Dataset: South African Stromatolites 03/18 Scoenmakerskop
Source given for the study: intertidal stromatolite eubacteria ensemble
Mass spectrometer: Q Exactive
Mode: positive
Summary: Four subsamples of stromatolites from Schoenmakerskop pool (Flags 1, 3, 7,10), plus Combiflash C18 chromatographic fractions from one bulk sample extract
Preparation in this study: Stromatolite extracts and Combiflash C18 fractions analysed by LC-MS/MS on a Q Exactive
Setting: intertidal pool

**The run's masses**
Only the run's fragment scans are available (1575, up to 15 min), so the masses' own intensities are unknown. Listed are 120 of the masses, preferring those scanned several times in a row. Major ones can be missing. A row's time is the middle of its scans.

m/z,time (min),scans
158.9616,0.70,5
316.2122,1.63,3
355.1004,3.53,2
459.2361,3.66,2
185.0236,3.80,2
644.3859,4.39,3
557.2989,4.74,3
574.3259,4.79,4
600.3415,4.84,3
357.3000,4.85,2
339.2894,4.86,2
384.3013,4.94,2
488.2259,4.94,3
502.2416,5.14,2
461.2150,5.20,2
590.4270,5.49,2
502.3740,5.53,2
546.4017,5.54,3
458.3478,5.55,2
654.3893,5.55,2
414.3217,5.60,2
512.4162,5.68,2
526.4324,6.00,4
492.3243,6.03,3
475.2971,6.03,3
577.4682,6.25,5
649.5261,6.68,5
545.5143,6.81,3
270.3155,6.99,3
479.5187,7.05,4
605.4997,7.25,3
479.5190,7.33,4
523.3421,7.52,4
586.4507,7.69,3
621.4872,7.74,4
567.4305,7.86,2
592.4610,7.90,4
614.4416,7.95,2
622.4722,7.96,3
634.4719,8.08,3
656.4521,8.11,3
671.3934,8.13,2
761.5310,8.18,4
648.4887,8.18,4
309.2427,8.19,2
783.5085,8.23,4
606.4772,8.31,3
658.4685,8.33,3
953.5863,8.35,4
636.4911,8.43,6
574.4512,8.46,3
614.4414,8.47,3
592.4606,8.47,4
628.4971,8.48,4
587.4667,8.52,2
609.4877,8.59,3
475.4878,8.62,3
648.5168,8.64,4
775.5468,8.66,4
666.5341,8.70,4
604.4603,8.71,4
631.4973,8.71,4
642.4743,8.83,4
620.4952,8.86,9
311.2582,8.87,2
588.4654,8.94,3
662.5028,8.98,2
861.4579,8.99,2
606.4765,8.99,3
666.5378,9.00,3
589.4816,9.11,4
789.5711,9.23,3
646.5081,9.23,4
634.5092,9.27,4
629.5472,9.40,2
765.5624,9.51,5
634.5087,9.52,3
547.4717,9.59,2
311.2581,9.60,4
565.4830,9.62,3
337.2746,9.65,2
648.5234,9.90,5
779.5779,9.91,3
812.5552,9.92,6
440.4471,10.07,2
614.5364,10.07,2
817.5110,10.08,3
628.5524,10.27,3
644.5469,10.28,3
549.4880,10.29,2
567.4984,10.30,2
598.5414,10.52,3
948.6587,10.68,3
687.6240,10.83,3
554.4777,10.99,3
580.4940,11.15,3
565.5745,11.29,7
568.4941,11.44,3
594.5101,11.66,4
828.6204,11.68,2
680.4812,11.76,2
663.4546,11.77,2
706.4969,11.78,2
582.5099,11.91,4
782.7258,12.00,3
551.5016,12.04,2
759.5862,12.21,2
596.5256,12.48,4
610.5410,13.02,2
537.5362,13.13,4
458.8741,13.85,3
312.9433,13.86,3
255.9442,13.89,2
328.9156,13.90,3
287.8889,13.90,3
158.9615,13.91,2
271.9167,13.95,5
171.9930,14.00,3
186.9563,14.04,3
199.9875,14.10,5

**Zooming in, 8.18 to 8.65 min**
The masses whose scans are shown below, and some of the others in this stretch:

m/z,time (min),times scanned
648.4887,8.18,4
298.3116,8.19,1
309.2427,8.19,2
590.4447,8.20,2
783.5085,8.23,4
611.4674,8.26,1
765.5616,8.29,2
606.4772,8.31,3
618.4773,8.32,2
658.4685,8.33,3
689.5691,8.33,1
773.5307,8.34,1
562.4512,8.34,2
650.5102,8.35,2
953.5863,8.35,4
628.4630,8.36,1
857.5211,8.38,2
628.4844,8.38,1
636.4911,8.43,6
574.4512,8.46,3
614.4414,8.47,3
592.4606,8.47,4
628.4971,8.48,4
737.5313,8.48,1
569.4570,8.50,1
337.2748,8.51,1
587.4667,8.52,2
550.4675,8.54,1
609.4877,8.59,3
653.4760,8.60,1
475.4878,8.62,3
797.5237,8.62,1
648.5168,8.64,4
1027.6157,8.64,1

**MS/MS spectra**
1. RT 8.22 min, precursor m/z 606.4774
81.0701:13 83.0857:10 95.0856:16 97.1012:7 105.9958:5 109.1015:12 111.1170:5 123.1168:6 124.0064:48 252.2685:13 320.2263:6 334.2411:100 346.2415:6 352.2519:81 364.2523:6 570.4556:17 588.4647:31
C33H68NO6S+; most likely C33H67NO6S as [M+H]+. No structure assigned. (p = 0.84). Likely class: Fatty Acyls.
Fragment ions: 588.4647 = C33H66NO5S+ (H2O lost); 570.4556 = C33H64NO4S+ (2 H2O lost); 364.2523 = C18H38NO4S+; 352.2519 = C17H38NO4S+; 346.2415 = C18H36NO3S+; 334.2411 = C17H36NO3S+; 320.2263 = C16H34NO3S+; 252.2685 = C17H34N+; 124.0064 = C2H6NO3S+; 111.1170 = C8H15+; 109.1015 = C8H13+; 105.9958 = C2H4NO2S+; 97.1012 = C7H13+; 95.0856 = C7H11+; 83.0857 = C6H11+; 81.0701 = C6H9+
Candidates for C33H67NO6S [M+H]+, with the chance of each: CC(C)CCCCCCCCCCCC(O)C(=O)NC(CS(=O)(=O)O)C(O)CCCCCCCCCCCC(C)C (in silico), p=0.07; CCCCCCCCCCCCCCC(O)C(=O)NC(CS(=O)(=O)O)C(O)CCCCCCCCCCCCCC, p=0.04; none of these, p=0.89

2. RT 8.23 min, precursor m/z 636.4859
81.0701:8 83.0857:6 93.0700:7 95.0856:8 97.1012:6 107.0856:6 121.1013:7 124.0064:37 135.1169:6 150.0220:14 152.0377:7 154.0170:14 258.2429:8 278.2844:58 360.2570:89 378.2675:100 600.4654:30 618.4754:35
C34H70NO7S+; most likely C34H69NO7S as [M+H]+. No structure assigned. (p = 0.77).
Fragment ions: 618.4754 = C34H68NO6S+ (H2O lost); 600.4654 = C34H66NO5S+ (2 H2O lost); 378.2675 = C19H40NO4S+; 360.2570 = C19H38NO3S+; 278.2844 = C19H36N+; 258.2429 = C15H32NO2+; 154.0170 = C3H8NO4S+; 152.0377 = C4H10NO3S+; 150.0220 = C4H8NO3S+; 135.1169 = C10H15+; 124.0064 = C2H6NO3S+; 107.0856 = C8H11+; 97.1012 = C7H13+; 95.0856 = C7H11+; 93.0700 = C7H9+; 83.0857 = C6H11+; 81.0701 = C6H9+

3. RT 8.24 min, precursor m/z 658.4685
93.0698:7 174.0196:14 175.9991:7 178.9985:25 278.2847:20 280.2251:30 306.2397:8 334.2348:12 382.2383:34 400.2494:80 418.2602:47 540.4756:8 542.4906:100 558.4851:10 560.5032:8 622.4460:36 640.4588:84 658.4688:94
C34H69NNaO7S+; most likely C34H69NO7S as [M+Na]+. No structure assigned. Another ion of the same compound would help confirm this. (p = 0.72).
Fragment ions: 658.4688 = C34H69NNaO7S+ precursor; 640.4588 = C34H67NNaO6S+ (H2O lost); 560.5032 = C34H67NNaO3+ (H2O4S lost); 418.2602 = C19H41NNaO5S+; 400.2494 = C19H39NNaO4S+; 382.2383 = C19H37NNaO3S+; 306.2397 = C17H33NNaO2+; 280.2251 = C15H31NNaO2+; 278.2847 = C19H36N+; 175.9991 = C3H7NNaO4S+; 93.0698 = C7H9+

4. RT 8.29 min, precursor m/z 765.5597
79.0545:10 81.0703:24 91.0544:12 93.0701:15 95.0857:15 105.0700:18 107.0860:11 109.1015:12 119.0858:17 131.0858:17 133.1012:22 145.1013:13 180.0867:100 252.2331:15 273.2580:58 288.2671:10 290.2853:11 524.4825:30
Low-mass fragments fit 145.1013 C11H13+, 133.1012 C10H13+, 131.0858 C10H11+, 119.0858 C9H11+, 109.1015 C8H13+, 107.0860 C8H11+, 105.0700 C8H9+, 95.0857 C7H11+, 93.0701 C7H9+, 91.0544 C7H7+, 81.0703 C6H9+, 79.0545 C6H7+. Formula: undetermined. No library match.

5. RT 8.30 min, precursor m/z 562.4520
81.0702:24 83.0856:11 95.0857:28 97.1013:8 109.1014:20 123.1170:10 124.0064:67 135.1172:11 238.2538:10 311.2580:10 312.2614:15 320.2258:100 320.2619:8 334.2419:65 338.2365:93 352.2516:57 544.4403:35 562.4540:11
C31H64NO5S+; most likely C31H63NO5S as [M+H]+. No structure assigned. (p = 0.94). Likely class: Fatty Acyls.
Fragment ions: 562.4540 = C31H64NO5S+ precursor; 544.4403 = C31H62NO4S+ (H2O lost); 352.2516 = C17H38NO4S+; 338.2365 = C16H36NO4S+; 334.2419 = C17H36NO3S+; 320.2619 = C17H38NO2S+; 320.2258 = C16H34NO3S+; 311.2580 = C19H35O3+; 238.2538 = C16H32N+; 135.1172 = C10H15+; 124.0064 = C2H6NO3S+; 109.1014 = C8H13+; 97.1013 = C7H13+; 95.0857 = C7H11+; 83.0856 = C6H11+; 81.0702 = C6H9+
Candidates for C31H63NO5S [M+H]+, with the chance of each: 3-hydroxy-2-(tetradecanoylamino)heptadecane-1-sulfonic acid, CCCCCCCCCCCCCCC(O)C(CS(=O)(=O)O)NC(=O)CCCCCCCCCCCCC, p=0.25; 3-hydroxy-2-(pentadecanoylamino)hexadecane-1-sulfonic acid, CCCCCCCCCCCCCCC(=O)NC(CS(=O)(=O)O)C(O)CCCCCCCCCCCCC, p=0.16; none of these, p=0.59

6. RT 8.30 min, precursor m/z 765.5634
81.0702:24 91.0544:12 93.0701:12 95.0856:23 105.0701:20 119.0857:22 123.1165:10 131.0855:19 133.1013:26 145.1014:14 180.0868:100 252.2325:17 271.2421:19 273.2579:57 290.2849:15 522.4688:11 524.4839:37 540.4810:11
Low-mass fragments fit 145.1014 C11H13+, 133.1013 C10H13+, 131.0855 C10H11+, 119.0857 C9H11+, 105.0701 C8H9+, 95.0856 C7H11+, 93.0701 C7H9+, 91.0544 C7H7+, 81.0702 C6H9+. Formula: undetermined. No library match.

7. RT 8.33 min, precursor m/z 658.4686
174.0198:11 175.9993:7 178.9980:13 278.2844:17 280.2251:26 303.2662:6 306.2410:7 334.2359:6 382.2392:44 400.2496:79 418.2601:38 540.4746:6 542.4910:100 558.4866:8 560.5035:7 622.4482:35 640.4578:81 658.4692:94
C34H69NNaO7S+; most likely C34H69NO7S as [M+Na]+. No structure assigned. Another ion of the same compound would help confirm this. (p = 0.72).
Fragment ions: 658.4692 = C34H69NNaO7S+ precursor; 640.4578 = C34H67NNaO6S+ (H2O lost); 560.5035 = C34H67NNaO3+ (H2O4S lost); 418.2601 = C19H41NNaO5S+; 400.2496 = C19H39NNaO4S+; 382.2392 = C19H37NNaO3S+; 306.2410 = C17H33NNaO2+; 303.2662 = C19H36NaO+; 280.2251 = C15H31NNaO2+; 278.2844 = C19H36N+; 175.9993 = C3H7NNaO4S+; 174.0198 = C4H9NNaO3S+

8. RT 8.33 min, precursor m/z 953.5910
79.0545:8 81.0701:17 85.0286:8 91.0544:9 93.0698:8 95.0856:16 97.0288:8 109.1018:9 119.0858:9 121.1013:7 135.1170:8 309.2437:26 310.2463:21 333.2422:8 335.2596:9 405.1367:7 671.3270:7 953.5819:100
Low-mass fragments fit 135.1170 C10H15+, 119.0858 C9H11+, 109.1018 C8H13+, 97.0288 C5H5O2+, 95.0856 C7H11+, 93.0698 C7H9+, 91.0544 C7H7+, 85.0286 C4H5O2+, 81.0701 C6H9+, 79.0545 C6H7+. Often a marker: 91.0544 (benzyl or tropylium); isomers are possible. Formula: undetermined. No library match.

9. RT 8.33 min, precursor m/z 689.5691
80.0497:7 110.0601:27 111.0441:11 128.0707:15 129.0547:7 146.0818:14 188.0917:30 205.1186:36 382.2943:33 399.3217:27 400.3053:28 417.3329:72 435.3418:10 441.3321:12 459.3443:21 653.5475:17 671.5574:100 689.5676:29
C38H77N2O8+; most likely C38H76N2O8 as [M+H]+. No structure assigned. (p = 0.85).
Fragment ions: 689.5676 = C38H77N2O8+ precursor; 671.5574 = C38H75N2O7+ (H2O lost); 653.5475 = C38H73N2O6+ (2 H2O lost); 459.3443 = C24H47N2O6+; 435.3418 = C22H47N2O6+; 417.3329 = C22H45N2O5+; 400.3053 = C22H42NO5+; 399.3217 = C22H43N2O4+; 205.1186 = C8H17N2O4+; 188.0917 = C8H14NO4+; 146.0818 = C6H12NO3+; 129.0547 = C6H9O3+; 128.0707 = C6H10NO2+; 111.0441 = C6H7O2+; 110.0601 = C6H8NO+; 80.0497 = C5H6N+

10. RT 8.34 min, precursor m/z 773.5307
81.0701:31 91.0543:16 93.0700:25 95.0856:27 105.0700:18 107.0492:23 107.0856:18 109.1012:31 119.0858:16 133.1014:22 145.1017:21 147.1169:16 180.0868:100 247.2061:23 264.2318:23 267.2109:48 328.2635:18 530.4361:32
Low-mass fragments fit 147.1169 C11H15+, 145.1017 C11H13+, 133.1014 C10H13+, 119.0858 C9H11+, 109.1012 C8H13+, 107.0856 C8H11+, 107.0492 C7H7O+, 105.0700 C8H9+, 95.0856 C7H11+, 93.0700 C7H9+, 91.0543 C7H7+, 81.0701 C6H9+. Often a marker: 91.0543 (benzyl or tropylium); isomers are possible. Formula: undetermined. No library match.

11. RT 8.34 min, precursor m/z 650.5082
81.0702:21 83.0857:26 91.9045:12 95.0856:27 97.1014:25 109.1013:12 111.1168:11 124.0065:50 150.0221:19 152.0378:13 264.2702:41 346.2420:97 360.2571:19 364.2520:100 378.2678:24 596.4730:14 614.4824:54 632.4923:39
Low-mass fragments fit 111.1168 C8H15+, 109.1013 C8H13+, 97.1014 C7H13+, 95.0856 C7H11+, 83.0857 C6H11+, 81.0702 C6H9+. Formula: undetermined. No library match.

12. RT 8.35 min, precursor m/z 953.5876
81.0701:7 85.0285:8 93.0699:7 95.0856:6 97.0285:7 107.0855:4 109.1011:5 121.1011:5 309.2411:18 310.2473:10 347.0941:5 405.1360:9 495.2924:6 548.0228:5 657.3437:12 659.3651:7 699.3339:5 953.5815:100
Low-mass fragments fit 109.1011 C8H13+, 107.0855 C8H11+, 97.0285 C5H5O2+, 95.0856 C7H11+, 93.0699 C7H9+, 85.0285 C4H5O2+, 81.0701 C6H9+. Formula: undetermined. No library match.

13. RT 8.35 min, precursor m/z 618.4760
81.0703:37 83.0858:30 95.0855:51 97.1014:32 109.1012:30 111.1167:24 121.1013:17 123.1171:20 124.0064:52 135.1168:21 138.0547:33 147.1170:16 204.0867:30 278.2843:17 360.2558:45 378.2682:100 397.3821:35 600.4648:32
The ion is C34H68NO6S+. (p = 0.99).
Fragment ions: 600.4648 = C34H66NO5S+ (H2O lost); 378.2682 = C19H40NO4S+; 360.2558 = C19H38NO3S+; 278.2843 = C19H36N+; 204.0867 = C8H14NO5+; 147.1170 = C11H15+; 138.0547 = C7H8NO2+; 135.1168 = C10H15+; 124.0064 = C2H6NO3S+; 111.1167 = C8H15+; 109.1012 = C8H13+; 97.1014 = C7H13+; 95.0855 = C7H11+; 83.0858 = C6H11+; 81.0703 = C6H9+

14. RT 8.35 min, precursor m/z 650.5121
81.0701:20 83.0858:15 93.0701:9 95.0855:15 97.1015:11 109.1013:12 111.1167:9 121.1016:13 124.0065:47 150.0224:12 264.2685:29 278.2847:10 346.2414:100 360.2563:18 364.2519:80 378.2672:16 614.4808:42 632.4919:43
Low-mass fragments fit 111.1167 C8H15+, 109.1013 C8H13+, 97.1015 C7H13+, 95.0855 C7H11+, 93.0701 C7H9+, 83.0858 C6H11+, 81.0701 C6H9+. Formula: undetermined. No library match.

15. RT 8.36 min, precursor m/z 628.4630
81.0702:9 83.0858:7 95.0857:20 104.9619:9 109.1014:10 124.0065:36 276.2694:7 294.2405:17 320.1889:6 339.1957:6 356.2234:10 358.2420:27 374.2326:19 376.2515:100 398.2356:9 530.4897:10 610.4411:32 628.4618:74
Low-mass fragments fit 109.1014 C8H13+, 95.0857 C7H11+, 83.0858 C6H11+, 81.0702 C6H9+. Formula: undetermined. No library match.

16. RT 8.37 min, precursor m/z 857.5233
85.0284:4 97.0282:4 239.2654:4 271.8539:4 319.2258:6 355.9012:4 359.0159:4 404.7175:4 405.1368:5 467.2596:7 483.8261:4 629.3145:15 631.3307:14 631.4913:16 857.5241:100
Low-mass fragments fit 97.0282 C5H5O2+, 85.0284 C4H5O2+. Formula: undetermined. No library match.

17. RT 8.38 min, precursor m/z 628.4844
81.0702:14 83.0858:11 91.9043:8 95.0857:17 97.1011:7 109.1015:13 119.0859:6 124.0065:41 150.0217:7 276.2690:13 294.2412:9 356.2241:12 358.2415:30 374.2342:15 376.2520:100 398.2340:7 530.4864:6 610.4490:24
Low-mass fragments fit 119.0859 C9H11+, 109.1015 C8H13+, 97.1011 C7H13+, 95.0857 C7H11+, 83.0858 C6H11+, 81.0702 C6H9+. Formula: undetermined. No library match.

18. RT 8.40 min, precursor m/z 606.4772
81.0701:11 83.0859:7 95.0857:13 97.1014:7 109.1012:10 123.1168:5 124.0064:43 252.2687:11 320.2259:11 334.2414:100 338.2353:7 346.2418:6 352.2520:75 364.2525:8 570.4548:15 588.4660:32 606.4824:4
C33H68NO6S+; most likely C33H67NO6S as [M+H]+. No structure assigned. (p = 0.84). Likely class: Fatty Acyls.
Fragment ions: 606.4824 = C33H68NO6S+ precursor; 588.4660 = C33H66NO5S+ (H2O lost); 570.4548 = C33H64NO4S+ (2 H2O lost); 364.2525 = C18H38NO4S+; 352.2520 = C17H38NO4S+; 346.2418 = C18H36NO3S+; 338.2353 = C16H36NO4S+; 334.2414 = C17H36NO3S+; 320.2259 = C16H34NO3S+; 252.2687 = C17H34N+; 124.0064 = C2H6NO3S+; 109.1012 = C8H13+; 97.1014 = C7H13+; 95.0857 = C7H11+; 83.0859 = C6H11+; 81.0701 = C6H9+
Candidates for C33H67NO6S [M+H]+, with the chance of each: CC(C)CCCCCCCCCCCC(O)C(=O)NC(CS(=O)(=O)O)C(O)CCCCCCCCCCCC(C)C (in silico), p=0.07; CCCCCCCCCCCCCCC(O)C(=O)NC(CS(=O)(=O)O)C(O)CCCCCCCCCCCCCC, p=0.04; none of these, p=0.89

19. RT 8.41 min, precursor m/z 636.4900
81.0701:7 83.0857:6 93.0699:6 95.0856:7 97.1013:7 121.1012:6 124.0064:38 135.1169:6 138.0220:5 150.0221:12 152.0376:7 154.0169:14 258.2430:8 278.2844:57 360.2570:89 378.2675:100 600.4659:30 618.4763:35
C34H70NO7S+; most likely C34H69NO7S as [M+H]+. No structure assigned. (p = 0.77).
Fragment ions: 618.4763 = C34H68NO6S+ (H2O lost); 600.4659 = C34H66NO5S+ (2 H2O lost); 378.2675 = C19H40NO4S+; 360.2570 = C19H38NO3S+; 278.2844 = C19H36N+; 258.2430 = C15H32NO2+; 154.0169 = C3H8NO4S+; 152.0376 = C4H10NO3S+; 150.0221 = C4H8NO3S+; 138.0220 = C3H8NO3S+; 135.1169 = C10H15+; 124.0064 = C2H6NO3S+; 97.1013 = C7H13+; 95.0856 = C7H11+; 93.0699 = C7H9+; 83.0857 = C6H11+; 81.0701 = C6H9+

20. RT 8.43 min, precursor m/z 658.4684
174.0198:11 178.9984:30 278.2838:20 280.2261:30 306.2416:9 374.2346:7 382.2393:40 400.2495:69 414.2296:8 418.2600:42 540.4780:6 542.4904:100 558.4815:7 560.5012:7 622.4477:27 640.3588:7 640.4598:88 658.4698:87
C34H69NNaO7S+; most likely C34H69NO7S as [M+Na]+. No structure assigned. Another ion of the same compound would help confirm this. (p = 0.72).
Fragment ions: 658.4698 = C34H69NNaO7S+ precursor; 640.4598 = C34H67NNaO6S+ (H2O lost); 560.5012 = C34H67NNaO3+ (H2O4S lost); 418.2600 = C19H41NNaO5S+; 414.2296 = C19H37NNaO5S+; 400.2495 = C19H39NNaO4S+; 382.2393 = C19H37NNaO3S+; 374.2346 = C17H37NNaO4S+; 306.2416 = C17H33NNaO2+; 280.2261 = C15H31NNaO2+; 278.2838 = C19H36N+; 174.0198 = C4H9NNaO3S+

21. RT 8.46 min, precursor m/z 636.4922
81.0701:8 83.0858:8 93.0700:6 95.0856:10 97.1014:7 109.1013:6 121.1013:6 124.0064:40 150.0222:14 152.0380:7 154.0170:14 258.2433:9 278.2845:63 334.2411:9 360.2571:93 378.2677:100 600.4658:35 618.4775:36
Low-mass fragments fit 109.1013 C8H13+, 97.1014 C7H13+, 95.0856 C7H11+, 93.0700 C7H9+, 83.0858 C6H11+, 81.0701 C6H9+. Formula: undetermined. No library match.

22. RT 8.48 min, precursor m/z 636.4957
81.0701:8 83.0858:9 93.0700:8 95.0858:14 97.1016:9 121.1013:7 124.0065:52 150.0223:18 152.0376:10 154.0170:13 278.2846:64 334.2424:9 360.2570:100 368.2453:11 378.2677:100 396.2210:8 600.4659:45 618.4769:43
Low-mass fragments fit 97.1016 C7H13+, 95.0858 C7H11+, 93.0700 C7H9+, 83.0858 C6H11+, 81.0701 C6H9+. Formula: undetermined. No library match.

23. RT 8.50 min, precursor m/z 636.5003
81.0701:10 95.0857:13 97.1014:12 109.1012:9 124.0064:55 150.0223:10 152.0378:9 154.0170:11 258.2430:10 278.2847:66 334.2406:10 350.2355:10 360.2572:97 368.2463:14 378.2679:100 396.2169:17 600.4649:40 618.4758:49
Low-mass fragments fit 109.1012 C8H13+, 97.1014 C7H13+, 95.0857 C7H11+, 81.0701 C6H9+. Formula: undetermined. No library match.

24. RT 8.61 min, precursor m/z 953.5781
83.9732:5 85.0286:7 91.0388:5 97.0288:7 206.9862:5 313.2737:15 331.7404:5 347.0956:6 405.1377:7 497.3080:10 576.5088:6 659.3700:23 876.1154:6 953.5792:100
Low-mass fragments fit 97.0288 C5H5O2+, 91.0388 C3H7O3+, 85.0286 C4H5O2+. Formula: undetermined. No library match.

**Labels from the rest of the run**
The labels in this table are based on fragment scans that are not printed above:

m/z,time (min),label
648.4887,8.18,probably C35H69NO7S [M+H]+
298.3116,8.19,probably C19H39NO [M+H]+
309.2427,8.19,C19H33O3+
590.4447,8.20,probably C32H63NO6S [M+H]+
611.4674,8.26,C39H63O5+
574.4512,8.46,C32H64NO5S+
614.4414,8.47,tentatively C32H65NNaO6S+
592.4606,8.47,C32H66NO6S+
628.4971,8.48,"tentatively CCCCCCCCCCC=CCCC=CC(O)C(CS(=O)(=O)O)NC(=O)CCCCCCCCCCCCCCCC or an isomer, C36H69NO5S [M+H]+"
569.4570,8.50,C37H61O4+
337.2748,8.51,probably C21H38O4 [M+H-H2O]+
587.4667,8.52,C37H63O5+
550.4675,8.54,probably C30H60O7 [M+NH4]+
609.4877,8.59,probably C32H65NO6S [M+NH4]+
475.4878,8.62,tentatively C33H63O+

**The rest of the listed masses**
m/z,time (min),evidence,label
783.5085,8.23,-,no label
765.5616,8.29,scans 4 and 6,no label
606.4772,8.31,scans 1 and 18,probably C33H67NO6S [M+H]+
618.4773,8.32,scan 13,C34H68NO6S+
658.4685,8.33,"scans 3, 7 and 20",probably C34H69NO7S [M+Na]+
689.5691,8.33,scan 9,probably C38H76N2O8 [M+H]+
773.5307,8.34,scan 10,no label
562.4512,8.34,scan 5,probably C31H63NO5S [M+H]+
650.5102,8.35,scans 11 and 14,no label
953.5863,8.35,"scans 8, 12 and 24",no label
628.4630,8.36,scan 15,no label
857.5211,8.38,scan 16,no label
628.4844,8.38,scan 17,no label
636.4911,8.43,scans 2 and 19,probably C34H69NO7S [M+H]+
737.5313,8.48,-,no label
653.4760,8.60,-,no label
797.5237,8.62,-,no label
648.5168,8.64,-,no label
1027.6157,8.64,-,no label